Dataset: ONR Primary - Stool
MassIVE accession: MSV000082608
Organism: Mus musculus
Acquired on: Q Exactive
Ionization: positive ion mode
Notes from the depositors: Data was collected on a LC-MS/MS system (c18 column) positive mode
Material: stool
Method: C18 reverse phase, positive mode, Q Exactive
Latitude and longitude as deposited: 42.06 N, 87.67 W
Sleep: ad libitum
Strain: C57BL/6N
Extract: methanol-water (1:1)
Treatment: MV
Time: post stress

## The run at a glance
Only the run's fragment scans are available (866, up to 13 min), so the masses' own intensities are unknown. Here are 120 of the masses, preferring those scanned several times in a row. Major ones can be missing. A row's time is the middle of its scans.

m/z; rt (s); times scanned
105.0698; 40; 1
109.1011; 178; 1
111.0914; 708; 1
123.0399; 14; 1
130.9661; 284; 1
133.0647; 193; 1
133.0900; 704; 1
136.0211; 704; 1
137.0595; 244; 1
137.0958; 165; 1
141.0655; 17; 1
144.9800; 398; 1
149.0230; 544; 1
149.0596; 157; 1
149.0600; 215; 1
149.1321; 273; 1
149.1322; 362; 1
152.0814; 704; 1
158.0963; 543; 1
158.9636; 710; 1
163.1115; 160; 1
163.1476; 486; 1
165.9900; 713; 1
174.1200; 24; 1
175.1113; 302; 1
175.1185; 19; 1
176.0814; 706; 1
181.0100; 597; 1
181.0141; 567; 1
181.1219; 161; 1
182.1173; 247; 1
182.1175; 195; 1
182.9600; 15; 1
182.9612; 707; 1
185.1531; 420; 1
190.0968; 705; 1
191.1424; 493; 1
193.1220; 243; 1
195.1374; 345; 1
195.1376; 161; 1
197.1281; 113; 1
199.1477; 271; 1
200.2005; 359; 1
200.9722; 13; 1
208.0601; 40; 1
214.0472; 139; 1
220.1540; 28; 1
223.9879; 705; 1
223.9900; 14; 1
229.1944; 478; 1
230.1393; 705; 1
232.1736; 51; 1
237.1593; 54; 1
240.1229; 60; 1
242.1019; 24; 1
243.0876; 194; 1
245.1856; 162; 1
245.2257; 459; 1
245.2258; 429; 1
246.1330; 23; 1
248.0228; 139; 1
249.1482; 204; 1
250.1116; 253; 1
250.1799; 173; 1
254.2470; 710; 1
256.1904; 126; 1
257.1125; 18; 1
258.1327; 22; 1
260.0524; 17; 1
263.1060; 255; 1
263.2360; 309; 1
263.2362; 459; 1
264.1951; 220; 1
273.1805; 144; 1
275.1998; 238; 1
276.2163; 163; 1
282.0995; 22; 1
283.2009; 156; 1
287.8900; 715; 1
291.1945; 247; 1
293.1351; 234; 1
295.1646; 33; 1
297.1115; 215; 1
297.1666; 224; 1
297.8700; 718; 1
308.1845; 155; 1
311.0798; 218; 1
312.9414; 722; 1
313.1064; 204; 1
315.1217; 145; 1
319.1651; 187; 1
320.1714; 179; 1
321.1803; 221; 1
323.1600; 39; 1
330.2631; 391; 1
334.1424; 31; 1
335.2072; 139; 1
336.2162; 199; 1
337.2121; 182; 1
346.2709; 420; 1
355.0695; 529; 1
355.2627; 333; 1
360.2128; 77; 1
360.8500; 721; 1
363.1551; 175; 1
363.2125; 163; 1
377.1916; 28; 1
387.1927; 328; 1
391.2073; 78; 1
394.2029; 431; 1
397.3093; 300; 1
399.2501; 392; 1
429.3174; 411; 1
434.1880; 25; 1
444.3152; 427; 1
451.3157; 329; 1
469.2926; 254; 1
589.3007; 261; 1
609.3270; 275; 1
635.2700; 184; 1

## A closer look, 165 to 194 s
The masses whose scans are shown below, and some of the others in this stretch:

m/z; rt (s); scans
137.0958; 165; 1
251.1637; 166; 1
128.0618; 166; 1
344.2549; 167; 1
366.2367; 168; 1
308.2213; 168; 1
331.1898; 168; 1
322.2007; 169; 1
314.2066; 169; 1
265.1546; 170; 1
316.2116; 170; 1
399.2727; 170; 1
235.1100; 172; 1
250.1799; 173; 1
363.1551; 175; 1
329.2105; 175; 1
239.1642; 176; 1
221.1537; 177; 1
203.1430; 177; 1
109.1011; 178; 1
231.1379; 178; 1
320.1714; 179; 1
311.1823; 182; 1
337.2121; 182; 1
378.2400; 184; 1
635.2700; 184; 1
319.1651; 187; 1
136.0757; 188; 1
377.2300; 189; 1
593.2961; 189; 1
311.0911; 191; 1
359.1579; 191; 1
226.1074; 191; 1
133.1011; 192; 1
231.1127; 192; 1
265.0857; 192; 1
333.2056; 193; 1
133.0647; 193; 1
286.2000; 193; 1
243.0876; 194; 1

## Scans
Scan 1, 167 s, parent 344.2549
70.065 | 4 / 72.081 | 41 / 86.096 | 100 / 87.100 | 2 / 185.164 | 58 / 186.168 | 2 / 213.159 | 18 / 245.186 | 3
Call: C17H34N3O4+; most likely C17H33N3O4 as [M+H]+. No structure assigned. Estimated probability 0.99. Class: Polypeptides.
Possible structures for C17H33N3O4 [M+H]+ (probability): Val-Ile-Ile, CCC(C)C(NC(=O)C(NC(=O)C(N)C(C)C)C(C)CC)C(=O)O, p=6% | Val-Ile-Leu, CCC(C)C(NC(=O)C(N)C(C)C)C(=O)NC(CC(C)C)C(=O)O, p=4% | Val-Leu-Ile, CCC(C)C(NC(=O)C(CC(C)C)NC(=O)C(N)C(C)C)C(=O)O, p=3% | none of these, p=87%
Peaks: 70.065 = C4H8N+ | 72.081 = C4H10N+ | 86.096 = C5H12N+ | 185.164 = C10H21N2O+ (loss of C7H13NO3) | 213.159 = C11H21N2O2+ (loss of C6H13NO2)

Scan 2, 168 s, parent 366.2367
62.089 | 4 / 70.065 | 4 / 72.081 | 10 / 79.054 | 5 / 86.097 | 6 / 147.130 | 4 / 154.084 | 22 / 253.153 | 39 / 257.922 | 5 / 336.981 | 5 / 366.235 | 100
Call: Appears at about the same time as scan 1, and together they fit one molecule, C17H33N3O4, as [M+H]+ there and [M+Na]+ here. So this ion is probably C17H33N3NaO4+.
Possible structures for C17H33N3O4 [M+Na]+ (probability): Ile-Val-Ile, CCC(C)C(N)C(=O)NC(C(=O)NC(C(=O)O)C(C)CC)C(C)C, p=8% | CCC(C)C(N)C(=O)N(C(=O)C(N)C(C)C)C(C(=O)O)C(C)CC, p=4% | none of these, p=88%
Peaks: 70.065 = C4H8N+ | 72.081 = C4H10N+ | 79.054 = C6H7+ | 86.097 = C5H12N+ | 154.084 = C6H13NNaO2+ | 253.153 = C11H22N2NaO3+ (loss of C6H11NO) | 366.235 = C17H33N3NaO4+ (precursor)

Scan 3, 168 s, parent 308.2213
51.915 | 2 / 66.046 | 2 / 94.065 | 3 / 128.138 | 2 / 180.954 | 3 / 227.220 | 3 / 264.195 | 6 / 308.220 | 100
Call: Ion formula probably C18H30NO3+. Estimated probability 0.84.
Peaks: 94.065 = C6H8N+ | 264.195 = C16H26NO2+ (loss of C2H4O) | 308.220 = C18H30NO3+ (precursor)

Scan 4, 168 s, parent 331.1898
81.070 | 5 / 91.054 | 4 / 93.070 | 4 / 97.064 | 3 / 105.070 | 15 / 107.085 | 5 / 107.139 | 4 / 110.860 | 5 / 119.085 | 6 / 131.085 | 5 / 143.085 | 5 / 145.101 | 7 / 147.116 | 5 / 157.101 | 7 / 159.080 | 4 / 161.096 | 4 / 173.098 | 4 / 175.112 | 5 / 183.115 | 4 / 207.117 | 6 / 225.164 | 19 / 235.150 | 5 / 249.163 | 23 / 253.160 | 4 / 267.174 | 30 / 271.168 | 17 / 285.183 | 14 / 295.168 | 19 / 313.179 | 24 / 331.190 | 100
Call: The ion is C20H27O4+. Estimated probability 0.98.
Peaks: 81.070 = C6H9+ | 91.054 = C7H7+ | 93.070 = C7H9+ | 97.064 = C6H9O+ | 105.070 = C8H9+ | 107.085 = C8H11+ | 119.085 = C9H11+ | 131.085 = C10H11+ | 143.085 = C11H11+ (loss of C9H16O4) | 145.101 = C11H13+ (loss of C9H14O4) | 147.116 = C11H15+ (loss of C9H12O4) | 157.101 = C12H13+ (loss of C8H14O4) | 159.080 = C11H11O+ (loss of C9H16O3) | 161.096 = C11H13O+ (loss of C9H14O3) | 175.112 = C12H15O+ (loss of C8H12O3) | 225.164 = C17H21+ (loss of C3H6O4) | 249.163 = C19H21+ | 267.174 = C19H23O+ (loss of CH2O2 + H2O) | 295.168 = C20H23O2+ (loss of 2 H2O) | 313.179 = C20H25O3+ (loss of H2O) | 331.190 = C20H27O4+ (precursor)

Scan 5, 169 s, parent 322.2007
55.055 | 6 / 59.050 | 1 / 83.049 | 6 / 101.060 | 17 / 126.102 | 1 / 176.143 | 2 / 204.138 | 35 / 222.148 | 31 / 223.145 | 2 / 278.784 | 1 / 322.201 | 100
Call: The ion is C18H28NO4+. Estimated probability 1.00.
Peaks: 55.055 = C4H7+ | 83.049 = C5H7O+ | 101.060 = C5H9O2+ | 176.143 = C12H18N+ (loss of C6H10O4) | 204.138 = C13H18NO+ (loss of C5H10O3) | 222.148 = C13H20NO2+ (loss of C5H8O2) | 322.201 = C18H28NO4+ (precursor)

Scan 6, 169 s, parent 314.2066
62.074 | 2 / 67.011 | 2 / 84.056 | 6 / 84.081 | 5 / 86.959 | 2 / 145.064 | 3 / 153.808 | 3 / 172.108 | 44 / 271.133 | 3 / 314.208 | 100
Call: C15H28N3O4+; most likely C15H27N3O4 as [M+H]+. No structure assigned. Estimated probability 0.71.
Possible structures for C15H27N3O4 [M+H]+ (probability): CC(C)=CCCC(C(=O)O)C1CN(CC(O)CCO)C(=N)N1, p=45% | CC(C)CC1CC(C(=O)O)C2CN(CC(O)CCO)C(=N)N12 (in silico), p=3% | none of these, p=52%
Peaks: 84.056 = C3H6N3+ | 84.081 = C5H10N+ | 145.064 = C10H9O+ | 172.108 = C7H14N3O2+ (loss of C8H14O2) | 314.208 = C15H28N3O4+ (precursor)

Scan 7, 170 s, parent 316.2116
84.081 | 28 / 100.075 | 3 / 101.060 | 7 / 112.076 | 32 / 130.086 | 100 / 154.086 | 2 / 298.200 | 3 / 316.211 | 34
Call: C16H30NO5+; most likely C16H29NO5 as [M+H]+. No structure assigned. Estimated probability 0.73.
Peaks: 84.081 = C5H10N+ | 101.060 = C5H9O2+ | 112.076 = C6H10NO+ | 130.086 = C6H12NO2+ (loss of C10H18O3) | 316.211 = C16H30NO5+ (precursor)

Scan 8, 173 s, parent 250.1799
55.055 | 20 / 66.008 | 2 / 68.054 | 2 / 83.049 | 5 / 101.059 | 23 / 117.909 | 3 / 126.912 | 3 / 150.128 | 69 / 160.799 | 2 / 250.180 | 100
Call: The ion is C15H24NO2+. Estimated probability 1.00.
Peaks: 55.055 = C4H7+ (loss of C11H17NO2) | 83.049 = C5H7O+ (loss of C10H17NO) | 101.059 = C5H9O2+ (loss of C10H15N) | 150.128 = C10H16N+ (loss of C5H8O2) | 250.180 = C15H24NO2+ (precursor)

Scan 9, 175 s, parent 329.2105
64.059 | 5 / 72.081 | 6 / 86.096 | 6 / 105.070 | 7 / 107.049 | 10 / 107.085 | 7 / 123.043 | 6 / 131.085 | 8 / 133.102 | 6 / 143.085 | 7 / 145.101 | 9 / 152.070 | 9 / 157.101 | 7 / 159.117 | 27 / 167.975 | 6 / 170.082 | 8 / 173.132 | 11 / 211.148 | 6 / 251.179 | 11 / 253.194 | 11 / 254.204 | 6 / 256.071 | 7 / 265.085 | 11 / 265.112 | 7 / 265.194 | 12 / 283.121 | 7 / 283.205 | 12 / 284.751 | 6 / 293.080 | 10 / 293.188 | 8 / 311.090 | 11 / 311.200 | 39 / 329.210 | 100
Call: Precursor ion composition C21H29O3+; no structure assigned.
Peaks: 105.070 = C8H9+ | 107.049 = C7H7O+ | 107.085 = C8H11+ | 123.043 = C7H7O2+ | 131.085 = C10H11+ (loss of C11H18O3) | 133.102 = C10H13+ (loss of C11H16O3) | 143.085 = C11H11+ (loss of C10H18O3) | 145.101 = C11H13+ (loss of C10H16O3) | 157.101 = C12H13+ (loss of C9H16O3) | 159.117 = C12H15+ (loss of C9H14O3) | 173.132 = C13H17+ (loss of C8H12O3) | 211.148 = C16H19+ (loss of C5H10O3) | 251.179 = C19H23+ (loss of C2H6O3) | 253.194 = C19H25+ (loss of C2H4O3) | 265.194 = C20H25+ (loss of CH2O2 + H2O) | 283.205 = C20H27O+ (loss of CH2O2) | 311.200 = C21H27O2+ (loss of H2O) | 329.210 = C21H29O3+ (precursor)

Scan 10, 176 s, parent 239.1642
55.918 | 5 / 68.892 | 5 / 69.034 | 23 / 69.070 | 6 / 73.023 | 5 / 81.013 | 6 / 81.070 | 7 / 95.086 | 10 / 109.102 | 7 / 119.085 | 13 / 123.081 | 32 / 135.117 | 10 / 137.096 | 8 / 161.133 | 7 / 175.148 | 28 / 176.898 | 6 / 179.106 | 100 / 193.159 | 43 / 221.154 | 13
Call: C14H23O3+; most likely C14H22O3 as [M+H]+. No structure assigned. Estimated probability 0.92.
Peaks: 69.034 = C4H5O+ (loss of C10H18O2) | 69.070 = C5H9+ (loss of C9H14O3) | 81.070 = C6H9+ (loss of C8H14O3) | 95.086 = C7H11+ (loss of C7H12O3) | 109.102 = C8H13+ (loss of C6H10O3) | 119.085 = C9H11+ (loss of C5H12O3) | 123.081 = C8H11O+ (loss of C6H12O2) | 135.117 = C10H15+ (loss of C4H8O3) | 137.096 = C9H13O+ (loss of C5H10O2) | 161.133 = C12H17+ (loss of C2H6O3) | 175.148 = C13H19+ (loss of CH2O2 + H2O) | 179.106 = C11H15O2+ (loss of C3H8O) | 193.159 = C13H21O+ (loss of CH2O2)

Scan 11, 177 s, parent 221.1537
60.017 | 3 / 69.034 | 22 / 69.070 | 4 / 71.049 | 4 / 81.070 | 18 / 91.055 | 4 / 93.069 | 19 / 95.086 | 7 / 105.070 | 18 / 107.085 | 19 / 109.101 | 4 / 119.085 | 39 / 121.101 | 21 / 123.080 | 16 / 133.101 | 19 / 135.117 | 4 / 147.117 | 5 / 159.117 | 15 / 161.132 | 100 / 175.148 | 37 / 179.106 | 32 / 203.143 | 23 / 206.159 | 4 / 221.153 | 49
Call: Comes out with scan 10, and together they fit one molecule, C14H22O3, as [M+H]+ there and [M+H-H2O]+ here. So this ion is probably C14H21O2+.
Peaks: 69.034 = C4H5O+ (loss of C10H16O) | 71.049 = C4H7O+ (loss of C10H14O) | 81.070 = C6H9+ (loss of C8H12O2) | 93.069 = C7H9+ (loss of C7H12O2) | 95.086 = C7H11+ (loss of C7H10O2) | 105.070 = C8H9+ (loss of C6H12O2) | 107.085 = C8H11+ (loss of C6H10O2) | 119.085 = C9H11+ (loss of C5H10O2) | 121.101 = C9H13+ (loss of C5H8O2) | 123.080 = C8H11O+ (loss of C6H10O) | 133.101 = C10H13+ (loss of C4H8O2) | 135.117 = C10H15+ (loss of C4H6O2) | 147.117 = C11H15+ (loss of C3H6O2) | 159.117 = C12H15+ (loss of C2H6O2) | 161.132 = C12H17+ (loss of C2H4O2) | 175.148 = C13H19+ (loss of CH2O2) | 179.106 = C11H15O2+ (loss of C3H6) | 203.143 = C14H19O+ (loss of H2O) | 221.153 = C14H21O2+ (precursor)

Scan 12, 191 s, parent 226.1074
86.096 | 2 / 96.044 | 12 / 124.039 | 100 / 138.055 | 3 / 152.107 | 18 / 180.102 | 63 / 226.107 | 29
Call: C11H16NO4+; most likely C11H15NO4 as [M+H]+. No structure assigned. Estimated probability 0.97. Class: Carboxylic acids and derivatives.
Possible structures for C11H15NO4 [M+H]+ (probability): Furoyl-leucine, CC(C)CC(NC(=O)c1ccco1)C(=O)O, p=15% | C=C=CC(=O)C(=O)NC(CC(C)C)C(=O)O (in silico), p=6% | none of these, p=79%
Peaks: 96.044 = C5H6NO+ (loss of C6H10O3) | 124.039 = C6H6NO2+ (loss of C5H10O2) | 152.107 = C9H14NO+ (loss of C2H2O3) | 180.102 = C10H14NO2+ (loss of CH2O2) | 226.107 = C11H16NO4+ (precursor)

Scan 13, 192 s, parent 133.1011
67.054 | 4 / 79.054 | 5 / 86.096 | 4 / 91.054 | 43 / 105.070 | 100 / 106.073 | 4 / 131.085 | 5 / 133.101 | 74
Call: The ion is C10H13+. Estimated probability 1.00.
Peaks: 67.054 = C5H7+ (loss of C5H6) | 79.054 = C6H7+ (loss of C4H6) | 91.054 = C7H7+ (loss of C3H6) | 105.070 = C8H9+ (loss of C2H4) | 133.101 = C10H13+ (precursor)

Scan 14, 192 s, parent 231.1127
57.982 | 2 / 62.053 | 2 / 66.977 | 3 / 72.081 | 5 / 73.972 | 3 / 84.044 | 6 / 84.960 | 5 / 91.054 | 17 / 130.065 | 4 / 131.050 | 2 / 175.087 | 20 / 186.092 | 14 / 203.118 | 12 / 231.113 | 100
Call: The ion is C13H15N2O2+. Estimated probability 0.99. Class: Carboxylic acids and derivatives.
Possible structures (probability): O=C1NC2CCC(=O)N2C1Cc1ccccc1 as [M+H]+, p=6% | 3-benzyl-6-(2-hydroxyethyl)piperazine-2,5-dione, O=C1NC(Cc2ccccc2)C(=O)NC1CCO as [M+H-H2O]+, p=4% | none of these, p=90%
Peaks: 72.081 = C4H10N+ (loss of C9H5NO2) | 84.044 = C4H6NO+ (loss of C9H9NO) | 91.054 = C7H7+ (loss of C6H8N2O2) | 130.065 = C9H8N+ (loss of C4H7NO2) | 175.087 = C10H11N2O+ (loss of C3H4O) | 186.092 = C12H12NO+ (loss of CH3NO) | 203.118 = C12H15N2O+ (loss of CO) | 231.113 = C13H15N2O2+ (precursor)

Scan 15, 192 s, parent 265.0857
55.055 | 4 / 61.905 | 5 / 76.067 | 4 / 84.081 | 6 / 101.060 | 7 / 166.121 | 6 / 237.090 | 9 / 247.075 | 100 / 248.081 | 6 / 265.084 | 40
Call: Ion formula probably C17H13O3+. Estimated probability 0.79.
Peaks: 237.090 = C16H13O2+ (loss of CO) | 247.075 = C17H11O2+ (loss of H2O) | 265.084 = C17H13O3+ (precursor)

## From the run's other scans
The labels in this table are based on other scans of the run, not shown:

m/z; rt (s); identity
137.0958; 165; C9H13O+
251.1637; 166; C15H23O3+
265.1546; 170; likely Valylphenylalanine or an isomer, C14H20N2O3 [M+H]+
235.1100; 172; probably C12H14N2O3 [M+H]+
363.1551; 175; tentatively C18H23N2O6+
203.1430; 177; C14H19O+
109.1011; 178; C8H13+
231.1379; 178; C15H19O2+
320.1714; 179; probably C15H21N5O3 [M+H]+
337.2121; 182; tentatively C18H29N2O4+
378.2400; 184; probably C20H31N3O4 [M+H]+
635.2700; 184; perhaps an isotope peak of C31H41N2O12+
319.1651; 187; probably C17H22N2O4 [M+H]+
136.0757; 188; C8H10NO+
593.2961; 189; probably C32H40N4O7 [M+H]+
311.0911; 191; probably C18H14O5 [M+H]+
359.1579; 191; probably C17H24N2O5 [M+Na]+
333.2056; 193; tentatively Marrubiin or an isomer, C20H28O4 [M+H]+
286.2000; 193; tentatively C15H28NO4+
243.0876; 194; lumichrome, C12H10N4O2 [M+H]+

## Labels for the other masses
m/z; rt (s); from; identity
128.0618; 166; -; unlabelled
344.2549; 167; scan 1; probably C17H33N3O4 [M+H]+
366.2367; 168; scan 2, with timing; probably [M+Na]+ of the molecule that gives 344.2549 (C17H33N3O4)
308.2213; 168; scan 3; tentatively C18H30NO3+
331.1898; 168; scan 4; C20H27O4+
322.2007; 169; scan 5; C18H28NO4+
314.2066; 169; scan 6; probably C15H27N3O4 [M+H]+
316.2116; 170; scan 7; probably C16H29NO5 [M+H]+
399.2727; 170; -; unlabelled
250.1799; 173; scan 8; C15H24NO2+
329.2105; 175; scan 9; C21H29O3+
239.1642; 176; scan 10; probably C14H22O3 [M+H]+
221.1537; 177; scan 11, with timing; probably [M+H-H2O]+ of the molecule that gives 239.1642 (C14H22O3)
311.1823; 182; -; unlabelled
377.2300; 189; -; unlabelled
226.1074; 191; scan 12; probably C11H15NO4 [M+H]+
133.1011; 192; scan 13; C10H13+
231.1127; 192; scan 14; C13H15N2O2+
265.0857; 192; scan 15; tentatively C17H13O3+
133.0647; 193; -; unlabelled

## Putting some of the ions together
- At 167 s, 2 masses probably come from one molecule, C17H33N3O4: 344.2549 [M+H]+ and 366.2367 [M+Na]+.
- At 176 s, 2 masses probably come from one molecule, C14H22O3: 239.1642 [M+H]+ and 221.1537 [M+H-H2O]+.